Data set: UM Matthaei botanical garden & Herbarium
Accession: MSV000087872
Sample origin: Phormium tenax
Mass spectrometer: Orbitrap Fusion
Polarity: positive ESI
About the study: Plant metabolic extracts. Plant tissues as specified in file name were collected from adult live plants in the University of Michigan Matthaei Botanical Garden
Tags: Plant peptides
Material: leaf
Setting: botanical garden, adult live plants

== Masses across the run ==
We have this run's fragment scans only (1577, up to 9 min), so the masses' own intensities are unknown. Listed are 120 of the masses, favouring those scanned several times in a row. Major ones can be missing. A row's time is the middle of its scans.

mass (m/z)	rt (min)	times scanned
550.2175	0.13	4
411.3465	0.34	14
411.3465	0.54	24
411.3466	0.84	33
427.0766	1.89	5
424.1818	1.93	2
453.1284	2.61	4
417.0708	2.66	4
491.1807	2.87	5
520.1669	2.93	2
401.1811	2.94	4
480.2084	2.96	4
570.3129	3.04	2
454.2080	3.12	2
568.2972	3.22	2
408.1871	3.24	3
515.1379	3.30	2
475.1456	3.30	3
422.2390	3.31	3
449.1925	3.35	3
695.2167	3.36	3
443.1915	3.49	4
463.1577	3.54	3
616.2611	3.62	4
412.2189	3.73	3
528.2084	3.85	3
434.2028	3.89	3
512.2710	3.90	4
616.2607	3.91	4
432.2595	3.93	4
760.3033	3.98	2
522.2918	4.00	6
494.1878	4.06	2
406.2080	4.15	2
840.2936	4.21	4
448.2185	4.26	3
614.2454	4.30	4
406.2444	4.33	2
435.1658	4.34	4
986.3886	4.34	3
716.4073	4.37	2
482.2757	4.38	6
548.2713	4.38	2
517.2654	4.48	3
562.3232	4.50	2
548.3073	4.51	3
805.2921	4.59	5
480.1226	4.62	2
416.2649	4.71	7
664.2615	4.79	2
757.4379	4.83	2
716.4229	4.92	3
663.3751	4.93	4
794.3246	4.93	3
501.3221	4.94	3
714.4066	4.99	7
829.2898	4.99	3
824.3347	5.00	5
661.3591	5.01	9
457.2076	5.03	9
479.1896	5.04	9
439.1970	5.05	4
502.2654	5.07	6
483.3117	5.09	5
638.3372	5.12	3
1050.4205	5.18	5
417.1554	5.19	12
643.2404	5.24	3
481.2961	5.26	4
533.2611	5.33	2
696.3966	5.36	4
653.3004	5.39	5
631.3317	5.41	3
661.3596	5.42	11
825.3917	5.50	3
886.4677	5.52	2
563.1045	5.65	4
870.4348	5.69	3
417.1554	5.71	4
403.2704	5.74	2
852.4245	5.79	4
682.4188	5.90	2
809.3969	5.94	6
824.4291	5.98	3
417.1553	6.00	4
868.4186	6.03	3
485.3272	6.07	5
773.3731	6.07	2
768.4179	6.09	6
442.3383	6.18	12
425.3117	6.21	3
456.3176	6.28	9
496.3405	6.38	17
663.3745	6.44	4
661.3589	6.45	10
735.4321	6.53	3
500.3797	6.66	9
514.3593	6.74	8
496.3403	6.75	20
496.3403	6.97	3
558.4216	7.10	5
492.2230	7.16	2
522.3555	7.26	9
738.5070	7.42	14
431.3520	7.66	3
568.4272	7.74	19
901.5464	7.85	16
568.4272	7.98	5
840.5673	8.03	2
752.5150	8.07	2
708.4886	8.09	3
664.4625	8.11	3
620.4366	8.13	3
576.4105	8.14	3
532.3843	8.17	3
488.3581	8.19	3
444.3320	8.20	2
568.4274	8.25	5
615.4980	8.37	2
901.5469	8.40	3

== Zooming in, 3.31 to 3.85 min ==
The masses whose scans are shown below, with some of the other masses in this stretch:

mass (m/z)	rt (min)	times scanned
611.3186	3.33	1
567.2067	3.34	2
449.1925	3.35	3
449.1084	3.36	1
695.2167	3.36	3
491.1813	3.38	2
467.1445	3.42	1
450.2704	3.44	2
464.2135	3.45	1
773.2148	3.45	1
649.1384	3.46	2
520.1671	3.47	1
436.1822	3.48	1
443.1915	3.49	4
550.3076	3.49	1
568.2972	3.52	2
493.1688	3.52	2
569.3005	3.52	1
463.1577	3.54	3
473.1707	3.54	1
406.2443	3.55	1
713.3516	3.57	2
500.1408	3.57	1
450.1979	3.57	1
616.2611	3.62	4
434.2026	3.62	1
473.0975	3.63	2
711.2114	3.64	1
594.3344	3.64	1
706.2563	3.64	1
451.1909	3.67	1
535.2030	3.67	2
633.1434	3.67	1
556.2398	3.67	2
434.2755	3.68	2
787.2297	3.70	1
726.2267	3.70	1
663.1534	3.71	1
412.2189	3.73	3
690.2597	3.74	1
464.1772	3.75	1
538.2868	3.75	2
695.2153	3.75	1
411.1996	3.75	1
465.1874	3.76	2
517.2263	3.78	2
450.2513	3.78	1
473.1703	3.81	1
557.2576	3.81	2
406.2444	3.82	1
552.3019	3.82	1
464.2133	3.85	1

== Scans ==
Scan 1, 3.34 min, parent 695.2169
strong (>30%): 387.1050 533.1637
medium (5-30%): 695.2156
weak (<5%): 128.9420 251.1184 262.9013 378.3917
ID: Ion formula probably C30H40NaO17+.
Peak assignments: 387.1050: C18H20NaO8+; 533.1637: C24H30NaO12+; 695.2156: C30H40NaO17+ precursor

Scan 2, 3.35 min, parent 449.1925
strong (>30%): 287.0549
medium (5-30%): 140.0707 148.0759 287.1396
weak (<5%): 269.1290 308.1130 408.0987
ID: Precursor loses C6H10O5 to 287.1396. Candidate ion formulas, none certain: C22H29N2O8+, score 0.81. If right, neutral C22H28N2O8, [M+H]+. Assuming C22H29N2O8+: assigned product ions: 287.1396 C16H19N2O3+, 287.0549 C15H11O6+, 148.0759 C9H10NO+, 140.0707 C7H10NO2+.

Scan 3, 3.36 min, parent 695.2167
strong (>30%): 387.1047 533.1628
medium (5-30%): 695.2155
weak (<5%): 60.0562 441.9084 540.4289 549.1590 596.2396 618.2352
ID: Ion formula probably C30H40NaO17+.
Peak assignments: 387.1047: C18H20NaO8+; 533.1628: C24H30NaO12+; 695.2155: C30H40NaO17+ precursor

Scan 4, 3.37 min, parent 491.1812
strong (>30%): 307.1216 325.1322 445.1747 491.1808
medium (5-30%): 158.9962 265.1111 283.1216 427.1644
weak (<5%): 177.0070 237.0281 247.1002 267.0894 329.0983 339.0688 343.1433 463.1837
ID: Precursor loses CH2O2 to 445.1747, CH2O2 + H2O to 427.1644.

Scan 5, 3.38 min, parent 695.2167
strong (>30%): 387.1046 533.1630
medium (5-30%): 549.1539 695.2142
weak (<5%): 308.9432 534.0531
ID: Ion formula probably C30H40NaO17+.
Peak assignments: 387.1046: C18H20NaO8+; 533.1630: C24H30NaO12+; 695.2142: C30H40NaO17+ precursor

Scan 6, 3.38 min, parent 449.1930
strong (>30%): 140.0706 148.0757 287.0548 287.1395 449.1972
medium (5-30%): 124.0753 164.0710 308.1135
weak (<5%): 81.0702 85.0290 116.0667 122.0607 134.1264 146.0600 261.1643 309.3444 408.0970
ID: Precursor loses C6H10O5 to 287.1395. Candidate ion formulas, none certain: C22H29N2O8+, score 0.76. If right, neutral C22H28N2O8, [M+H]+. Assuming C22H29N2O8+: fragment formulas: 308.1135 C15H18NO6+, 287.1395 C16H19N2O3+, 287.0548 C15H11O6+, 164.0710 C9H10NO2+, 148.0757 C9H10NO+, 140.0706 C7H10NO2+, 124.0753 C7H10NO+, 122.0607 C7H8NO+.

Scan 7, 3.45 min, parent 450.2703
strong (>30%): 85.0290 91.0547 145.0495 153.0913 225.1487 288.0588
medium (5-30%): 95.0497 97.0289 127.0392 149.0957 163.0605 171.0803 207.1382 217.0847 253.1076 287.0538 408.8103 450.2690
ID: Ion C21H40NO9+, likely [M+NH4]+ of C21H36O9; structure open. This scan alone may not settle the call.
Peak assignments: 85.0290: C4H5O2+; 91.0547: C7H7+; 95.0497: C6H7O+; 97.0289: C5H5O2+; 127.0392: C6H7O3+; 145.0495: C6H9O4+; 149.0957: C10H13O+; 153.0913: C9H13O2+; 163.0605: C6H11O5+; 171.0803: C12H11O+; 207.1382: C13H19O2+; 225.1487: C13H21O3+; 450.2690: C21H40NO9+ precursor

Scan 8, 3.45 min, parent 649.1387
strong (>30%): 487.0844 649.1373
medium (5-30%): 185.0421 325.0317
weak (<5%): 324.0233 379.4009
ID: [M+Na]+ of C27H30O17; a weak lead is q-Gal-glu, O=c1c(OC2OC(CO)C(O)C(O)C2O)c(-c2ccc(O)c(O)c2)oc2cc(OC3OC(CO)C(O)C(O)C3O)cc(O)c12 or something close to it. Class: Flavonoids.
Peak assignments: 185.0421: C6H10NaO5+; 325.0317: C15H10NaO7+; 487.0844: C21H20NaO12+; 649.1373: C27H30NaO17+ precursor

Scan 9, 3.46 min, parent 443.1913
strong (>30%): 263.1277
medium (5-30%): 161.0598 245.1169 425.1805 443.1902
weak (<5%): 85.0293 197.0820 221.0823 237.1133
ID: Ion formula probably C21H31O10+.
Peak assignments: 161.0598: C10H9O2+; 245.1169: C15H17O3+; 263.1277: C15H19O4+; 425.1805: C21H29O9+ (H2O lost); 443.1902: C21H31O10+ precursor

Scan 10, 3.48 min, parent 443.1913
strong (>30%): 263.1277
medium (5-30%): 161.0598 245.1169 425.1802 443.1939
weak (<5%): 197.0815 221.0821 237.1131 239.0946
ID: Ion formula probably C21H31O10+.
Peak assignments: 161.0598: C10H9O2+; 245.1169: C15H17O3+; 263.1277: C15H19O4+; 425.1802: C21H29O9+ (H2O lost); 443.1939: C21H31O10+ precursor

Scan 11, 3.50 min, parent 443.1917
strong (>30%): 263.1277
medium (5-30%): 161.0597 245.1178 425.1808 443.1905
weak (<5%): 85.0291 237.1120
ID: Ion formula probably C21H31O10+.
Peak assignments: 161.0597: C10H9O2+; 245.1178: C15H17O3+; 263.1277: C15H19O4+; 425.1808: C21H29O9+ (H2O lost); 443.1905: C21H31O10+ precursor

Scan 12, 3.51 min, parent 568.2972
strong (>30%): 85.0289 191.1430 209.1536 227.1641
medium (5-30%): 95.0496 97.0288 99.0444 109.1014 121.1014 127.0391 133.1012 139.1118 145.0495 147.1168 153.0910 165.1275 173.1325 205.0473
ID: Ion C25H46NO13+, likely [M+NH4]+ of C25H42O13; structure open.
Peak assignments: 85.0289: C4H5O2+; 95.0496: C6H7O+; 97.0288: C5H5O2+; 99.0444: C5H7O2+; 109.1014: C8H13+; 121.1014: C9H13+; 127.0391: C6H7O3+; 133.1012: C10H13+; 139.1118: C9H15O+; 145.0495: C6H9O4+; 147.1168: C11H15+; 153.0910: C9H13O2+; 165.1275: C11H17O+; 173.1325: C13H17+; 191.1430: C13H19O+; 209.1536: C13H21O2+; 227.1641: C13H23O3+

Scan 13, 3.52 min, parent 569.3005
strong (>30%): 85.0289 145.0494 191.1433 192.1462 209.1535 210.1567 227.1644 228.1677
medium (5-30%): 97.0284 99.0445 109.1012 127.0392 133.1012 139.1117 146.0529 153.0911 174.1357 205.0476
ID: Low-mass fragments fit 139.1117 C9H15O+, 133.1012 C10H13+, 127.0392 C6H7O3+, 109.1012 C8H13+, 99.0445 C5H7O2+, 97.0284 C5H5O2+, 85.0289 C4H5O2+.

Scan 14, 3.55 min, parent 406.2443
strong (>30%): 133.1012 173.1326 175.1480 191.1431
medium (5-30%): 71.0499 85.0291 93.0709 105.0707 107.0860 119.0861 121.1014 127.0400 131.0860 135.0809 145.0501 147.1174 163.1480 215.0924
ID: Ion C19H36NO8+, likely [M+NH4]+ of C19H32O8; structure open. Class: Prenol lipids.
Peak assignments: 71.0499: C4H7O+; 85.0291: C4H5O2+; 93.0709: C7H9+; 105.0707: C8H9+; 107.0860: C8H11+; 119.0861: C9H11+; 121.1014: C9H13+; 127.0400: C6H7O3+; 131.0860: C10H11+; 133.1012: C10H13+; 135.0809: C9H11O+; 145.0501: C6H9O4+; 147.1174: C11H15+; 163.1480: C12H19+; 173.1326: C13H17+; 175.1480: C13H19+; 191.1431: C13H19O+; 215.0924: C10H15O5+

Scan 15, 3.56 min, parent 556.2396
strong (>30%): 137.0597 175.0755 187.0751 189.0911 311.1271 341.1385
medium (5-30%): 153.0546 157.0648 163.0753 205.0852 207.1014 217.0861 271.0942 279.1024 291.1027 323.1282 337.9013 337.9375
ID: [M+NH4]+ of C26H34O12; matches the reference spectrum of COc1cc(C(O)C2COC(c3ccc(OC4OC(CO)C(O)C(O)C4O)c(OC)c3)C2CO)ccc1O. No standard was run, so an isomer is possible. Compound class: Lignan glycosides.
Peak assignments: 137.0597: C8H9O2+; 153.0546: C8H9O3+; 157.0648: C11H9O+; 163.0753: C10H11O2+; 175.0755: C11H11O2+; 187.0751: C12H11O2+; 189.0911: C12H13O2+; 205.0852: C12H13O3+; 207.1014: C12H15O3+; 217.0861: C13H13O3+; 279.1024: C18H15O3+; 291.1027: C19H15O3+

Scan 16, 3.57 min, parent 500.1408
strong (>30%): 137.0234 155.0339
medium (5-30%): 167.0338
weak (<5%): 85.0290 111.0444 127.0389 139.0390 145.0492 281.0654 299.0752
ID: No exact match. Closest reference: [(2R,3S,4S,5R,6S)-6-(3,4-dihydroxybenzoyl)oxy-3,4,5-trihydroxyoxan-2-yl]methyl 3,4-dihydroxybenzoate, O=C(OCC1OC(OC(=O)c2ccc(O)c(O)c2)C(O)C(O)C1O)c1ccc(O)c(O)c1 ([M+NH4]+ 470.1293), shifted by +30.0106 (+CH2O). That gives C21H22O13 ([M+NH4]+). The formula is firmer than the structure.
Peak assignments: 85.0290: C4H5O2+; 111.0444: C6H7O2+; 127.0389: C6H7O3+; 137.0234: C7H5O3+; 139.0390: C7H7O3+; 145.0492: C6H9O4+; 155.0339: C7H7O4+; 167.0338: C8H7O4+; 281.0654: C13H13O7+; 299.0752: C13H15O8+

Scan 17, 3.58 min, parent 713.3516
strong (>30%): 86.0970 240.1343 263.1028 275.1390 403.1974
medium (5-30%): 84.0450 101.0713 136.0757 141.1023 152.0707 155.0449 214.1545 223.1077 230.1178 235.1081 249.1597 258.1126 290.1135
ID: Low-mass fragments fit 155.0449 C6H7N2O3+, 152.0707 C8H10NO2+, 141.1023 C7H13N2O+, 136.0757 C8H10NO+, 101.0713 C4H9N2O+, 86.0970 C5H12N+, 84.0450 C4H6NO+. Commonly read as 136.0757 (tyrosine immonium), 86.0970 (leucine or isoleucine immonium), though other structures fit. Candidate ion formulas, none certain: C35H49N6O10+, score 0.09.

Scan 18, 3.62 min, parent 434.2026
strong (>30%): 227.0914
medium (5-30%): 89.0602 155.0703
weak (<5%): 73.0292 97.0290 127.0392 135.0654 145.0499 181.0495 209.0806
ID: Ion C19H32NO10+, likely [M+NH4]+ of C19H28O10; structure open.
Peak assignments: 89.0602: C4H9O2+; 155.0703: C8H11O3+; 181.0495: C9H9O4+; 209.0806: C11H13O4+; 227.0914: C11H15O5+

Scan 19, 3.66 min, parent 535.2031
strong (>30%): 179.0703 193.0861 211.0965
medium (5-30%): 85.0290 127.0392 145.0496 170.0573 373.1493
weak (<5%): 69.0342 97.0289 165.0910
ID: Ion C23H35O14+, likely [M+H]+ of C23H34O14; structure open. Class: Organooxygen compounds.
Peak assignments: 85.0290: C4H5O2+; 127.0392: C6H7O3+; 145.0496: C6H9O4+; 170.0573: C8H10O4+•; 179.0703: C10H11O3+; 193.0861: C11H13O3+; 211.0965: C11H15O4+; 373.1493: C17H25O9+
Chance of each structure for C23H34O14 [M+H]+: C=CCc1cc(OC)c(OC2OC(CO)C(O)C(O)C2O)c(OC)c1OC1OC(CO)C(O)C(O)C1O (in silico), p=0.12; something else, p=0.88

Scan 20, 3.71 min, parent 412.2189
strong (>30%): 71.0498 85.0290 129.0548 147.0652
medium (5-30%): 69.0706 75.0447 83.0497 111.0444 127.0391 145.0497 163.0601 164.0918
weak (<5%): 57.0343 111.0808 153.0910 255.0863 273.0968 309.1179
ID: Ion C17H34NO10+, likely [M+NH4]+ of C17H30O10; structure open.
Peak assignments: 57.0343: C3H5O+; 69.0706: C5H9+; 71.0498: C4H7O+; 75.0447: C3H7O2+; 83.0497: C5H7O+; 85.0290: C4H5O2+; 111.0444: C6H7O2+; 127.0391: C6H7O3+; 129.0548: C6H9O3+; 145.0497: C6H9O4+; 147.0652: C6H11O4+; 163.0601: C6H11O5+; 164.0918: C6H14NO4+
Chance of each structure for C17H30O10 [M+NH4]+: C=C(C)CCOC1OC(COC2OC(C)C(O)C(O)C2O)C(O)C(O)C1O (in silico), p=0.11; C=CC(C)(C)OC1OC(COC2OC(C)C(O)C(O)C2O)C(O)C(O)C1O, p=0.06; C=C(C)CCOC1OC(CO)C(O)C(O)C1OC1OC(C)C(O)C(O)C1O (in silico), p=0.04; something else, p=0.79

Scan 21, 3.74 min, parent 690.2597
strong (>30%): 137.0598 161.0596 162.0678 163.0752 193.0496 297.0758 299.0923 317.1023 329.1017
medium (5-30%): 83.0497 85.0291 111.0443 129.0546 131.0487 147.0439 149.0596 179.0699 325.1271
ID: Ion formula probably C30H44NO17+. This scan alone may not settle the call.
Peak assignments: 83.0497: C5H7O+; 85.0291: C4H5O2+; 111.0443: C6H7O2+; 129.0546: C6H9O3+; 131.0487: C9H7O+; 137.0598: C8H9O2+; 147.0439: C9H7O2+; 149.0596: C9H9O2+; 161.0596: C10H9O2+; 162.0678: C10H10O2+•; 163.0752: C10H11O2+; 179.0699: C10H11O3+; 193.0496: C10H9O4+; 297.0758: C17H13O5+; 299.0923: C17H15O5+; 317.1023: C17H17O6+; 325.1271: C16H21O7+; 329.1017: C18H17O6+

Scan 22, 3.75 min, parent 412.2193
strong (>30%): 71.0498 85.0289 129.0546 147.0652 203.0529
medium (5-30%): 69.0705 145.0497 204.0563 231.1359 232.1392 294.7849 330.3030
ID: Ion C17H34NO10+, likely [M+NH4]+ of C17H30O10; structure open.
Peak assignments: 69.0705: C5H9+; 71.0498: C4H7O+; 85.0289: C4H5O2+; 129.0546: C6H9O3+; 145.0497: C6H9O4+; 147.0652: C6H11O4+; 204.0563: C15H8O+•
Chance of each structure for C17H30O10 [M+NH4]+: C=C(C)CCOC1OC(COC2OC(C)C(O)C(O)C2O)C(O)C(O)C1O (in silico), p=0.11; C=CC(C)(C)OC1OC(COC2OC(C)C(O)C(O)C2O)C(O)C(O)C1O, p=0.06; C=C(C)CCOC1OC(CO)C(O)C(O)C1OC1OC(C)C(O)C(O)C1O (in silico), p=0.04; something else, p=0.79

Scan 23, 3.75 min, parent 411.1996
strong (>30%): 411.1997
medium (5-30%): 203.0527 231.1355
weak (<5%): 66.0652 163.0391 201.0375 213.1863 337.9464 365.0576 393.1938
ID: Ion C19H32NaO8+, likely [M+Na]+ of C19H32O8; structure open.
Peak assignments: 163.0391: C9H7O3+; 201.0375: C6H10NaO6+; 203.0527: C6H12NaO6+; 231.1355: C13H20NaO2+; 411.1997: C19H32NaO8+ precursor
Chance of each structure for C19H32O8 [M+Na]+: Rehmaionoside C, CC(=O)C=CC1(O)C(C)(C)CCCC1(C)OC1OC(CO)C(O)C(O)C1O, p=0.08; icariside B5, CC1=CC(=O)CC(C)(C)C1(O)CCC(C)OC1OC(CO)C(O)C(O)C1O, p=0.04; something else, p=0.88

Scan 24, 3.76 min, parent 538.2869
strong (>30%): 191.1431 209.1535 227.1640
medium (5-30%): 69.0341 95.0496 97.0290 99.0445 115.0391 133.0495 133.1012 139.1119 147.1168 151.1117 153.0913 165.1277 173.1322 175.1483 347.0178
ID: Ion C24H44NO12+, likely [M+NH4]+ of C24H40O12; structure open.
Peak assignments: 69.0341: C4H5O+; 95.0496: C6H7O+; 97.0290: C5H5O2+; 99.0445: C5H7O2+; 115.0391: C5H7O3+; 133.0495: C5H9O4+; 133.1012: C10H13+; 139.1119: C9H15O+; 147.1168: C11H15+; 151.1117: C10H15O+; 153.0913: C9H13O2+; 165.1277: C11H17O+; 173.1322: C13H17+; 175.1483: C13H19+; 191.1431: C13H19O+; 209.1535: C13H21O2+; 227.1640: C13H23O3+

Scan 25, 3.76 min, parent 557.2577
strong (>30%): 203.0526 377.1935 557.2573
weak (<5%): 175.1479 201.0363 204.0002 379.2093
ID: [M+Na]+ of C25H42O12; a weak lead is CC1=C(C=CC(C)OC2OC(CO)C(O)C(O)C2O)C(C)(C)CC(OC2OC(CO)C(O)C(O)C2O)C1 or something close to it. Class: Prenol lipids.
Peak assignments: 175.1479: C13H19+; 203.0526: C6H12NaO6+; 377.1935: C19H30NaO6+; 557.2573: C25H42NaO12+ precursor

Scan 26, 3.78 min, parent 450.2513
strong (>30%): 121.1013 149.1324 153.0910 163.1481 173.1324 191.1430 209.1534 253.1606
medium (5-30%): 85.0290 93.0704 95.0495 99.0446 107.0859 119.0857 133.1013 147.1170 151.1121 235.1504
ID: Low-mass fragments fit 173.1324 C13H17+, 163.1481 C12H19+, 151.1121 C10H15O+, 149.1324 C11H17+, 147.1170 C11H15+, 133.1013 C10H13+, 121.1013 C9H13+, 119.0857 C9H11+, 107.0859 C8H11+, 99.0446 C5H7O2+, 95.0495 C6H7O+, 93.0704 C7H9+, 85.0290 C4H5O2+.

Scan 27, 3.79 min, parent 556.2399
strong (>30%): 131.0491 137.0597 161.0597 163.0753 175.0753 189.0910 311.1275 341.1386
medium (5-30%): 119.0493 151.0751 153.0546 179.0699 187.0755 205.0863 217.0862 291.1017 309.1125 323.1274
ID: [M+NH4]+ of C26H34O12; a weak lead is COc1cc(C(OC2OC(CO)C(O)C(O)C2O)C(CO)Oc2ccc(C=CCO)cc2OC)ccc1O or something close to it.
Peak assignments: 119.0493: C8H7O+; 131.0491: C9H7O+; 137.0597: C8H9O2+; 151.0751: C9H11O2+; 153.0546: C8H9O3+; 161.0597: C10H9O2+; 163.0753: C10H11O2+; 175.0753: C11H11O2+; 179.0699: C10H11O3+; 187.0755: C12H11O2+; 189.0910: C12H13O2+; 205.0863: C12H13O3+; 217.0862: C13H13O3+; 291.1017: C19H15O3+

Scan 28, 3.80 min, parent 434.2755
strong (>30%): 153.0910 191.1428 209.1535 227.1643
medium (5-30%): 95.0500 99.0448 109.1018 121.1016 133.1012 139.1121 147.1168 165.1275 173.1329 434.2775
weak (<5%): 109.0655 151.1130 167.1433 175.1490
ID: Ion C21H40NO8+, likely [M+NH4]+ of C21H36O8; structure open.
Peak assignments: 95.0500: C6H7O+; 99.0448: C5H7O2+; 109.1018: C8H13+; 121.1016: C9H13+; 133.1012: C10H13+; 139.1121: C9H15O+; 147.1168: C11H15+; 153.0910: C9H13O2+; 165.1275: C11H17O+; 173.1329: C13H17+; 191.1428: C13H19O+; 209.1535: C13H21O2+; 227.1643: C13H23O3+; 434.2775: C21H40NO8+ precursor

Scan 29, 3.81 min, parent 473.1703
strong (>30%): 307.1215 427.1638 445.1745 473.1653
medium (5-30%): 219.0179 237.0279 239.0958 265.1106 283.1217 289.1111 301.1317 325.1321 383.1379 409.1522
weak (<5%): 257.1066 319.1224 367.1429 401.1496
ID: Likely metal adduct ion.

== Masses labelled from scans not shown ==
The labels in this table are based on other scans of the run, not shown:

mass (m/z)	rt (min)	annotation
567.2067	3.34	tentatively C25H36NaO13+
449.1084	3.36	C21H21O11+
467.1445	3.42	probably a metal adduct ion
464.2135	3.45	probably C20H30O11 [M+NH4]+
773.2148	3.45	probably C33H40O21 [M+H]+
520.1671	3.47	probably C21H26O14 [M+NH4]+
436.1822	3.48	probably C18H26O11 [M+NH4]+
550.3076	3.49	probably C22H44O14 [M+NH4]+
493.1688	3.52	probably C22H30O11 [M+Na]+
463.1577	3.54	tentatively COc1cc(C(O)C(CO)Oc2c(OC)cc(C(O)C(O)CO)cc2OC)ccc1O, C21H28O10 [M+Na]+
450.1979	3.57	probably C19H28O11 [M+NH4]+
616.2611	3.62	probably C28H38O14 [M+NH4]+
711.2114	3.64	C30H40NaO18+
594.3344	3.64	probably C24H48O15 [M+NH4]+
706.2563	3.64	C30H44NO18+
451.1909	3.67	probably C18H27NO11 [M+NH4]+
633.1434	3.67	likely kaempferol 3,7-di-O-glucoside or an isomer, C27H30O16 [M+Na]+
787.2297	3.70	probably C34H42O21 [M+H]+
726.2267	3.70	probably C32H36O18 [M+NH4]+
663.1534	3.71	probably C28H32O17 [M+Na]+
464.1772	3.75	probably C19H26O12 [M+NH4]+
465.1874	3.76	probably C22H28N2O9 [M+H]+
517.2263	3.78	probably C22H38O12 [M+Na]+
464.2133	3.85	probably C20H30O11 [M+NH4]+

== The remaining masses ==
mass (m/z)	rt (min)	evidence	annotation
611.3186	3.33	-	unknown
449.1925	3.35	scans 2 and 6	unknown
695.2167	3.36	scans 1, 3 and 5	tentatively C30H40NaO17+
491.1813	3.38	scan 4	unknown
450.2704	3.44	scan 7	probably C21H36O9 [M+NH4]+
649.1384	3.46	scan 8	tentatively q-Gal-glu or an isomer, C27H30O17 [M+Na]+
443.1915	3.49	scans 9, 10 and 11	tentatively C21H31O10+
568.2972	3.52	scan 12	probably C25H42O13 [M+NH4]+
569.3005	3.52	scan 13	unknown
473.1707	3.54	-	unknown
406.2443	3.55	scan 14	probably C19H32O8 [M+NH4]+
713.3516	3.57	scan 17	unknown
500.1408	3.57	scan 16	probably C21H22O13 [M+NH4]+
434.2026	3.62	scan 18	probably C19H28O10 [M+NH4]+
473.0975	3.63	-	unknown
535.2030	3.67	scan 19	probably C23H34O14 [M+H]+
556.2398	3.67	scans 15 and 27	putatively COc1cc(C(O)C2COC(c3ccc(OC4OC(CO)C(O)C(O)C4O)c(OC)c3)C2CO)ccc1O or an isomer, C26H34O12 [M+NH4]+
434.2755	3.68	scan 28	probably C21H36O8 [M+NH4]+
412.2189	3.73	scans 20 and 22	probably C17H30O10 [M+NH4]+
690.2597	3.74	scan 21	tentatively C30H44NO17+
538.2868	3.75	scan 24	probably C24H40O12 [M+NH4]+
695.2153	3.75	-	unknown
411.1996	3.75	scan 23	probably C19H32O8 [M+Na]+
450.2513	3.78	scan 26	unknown
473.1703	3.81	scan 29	probably a metal adduct ion
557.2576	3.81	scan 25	tentatively CC1=C(C=CC(C)OC2OC(CO)C(O)C(O)C2O)C(C)(C)CC(OC2OC(CO)C(O)C(O)C2O)C1 or an isomer, C25H42O12 [M+Na]+
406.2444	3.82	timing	probably [M+NH4]+ of the molecule that gives 411.1996 (C19H32O8)
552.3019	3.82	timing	probably [M+NH4]+ of the molecule that gives 557.2576 (C25H42O12)

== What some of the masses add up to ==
- At 3.75 min, 2 masses probably come from one molecule, C19H32O8: 411.1996 [M+Na]+ and 406.2444 [M+NH4]+.
- At 3.81 min, 2 masses probably come from one molecule, tentatively CC1=C(C=CC(C)OC2OC(CO)C(O)C(O)C2O)C(C)(C)CC(OC2OC(CO)C(O)C(O)C2O)C1 or an isomer (C25H42O12): 557.2576 [M+Na]+ and 552.3019 [M+NH4]+.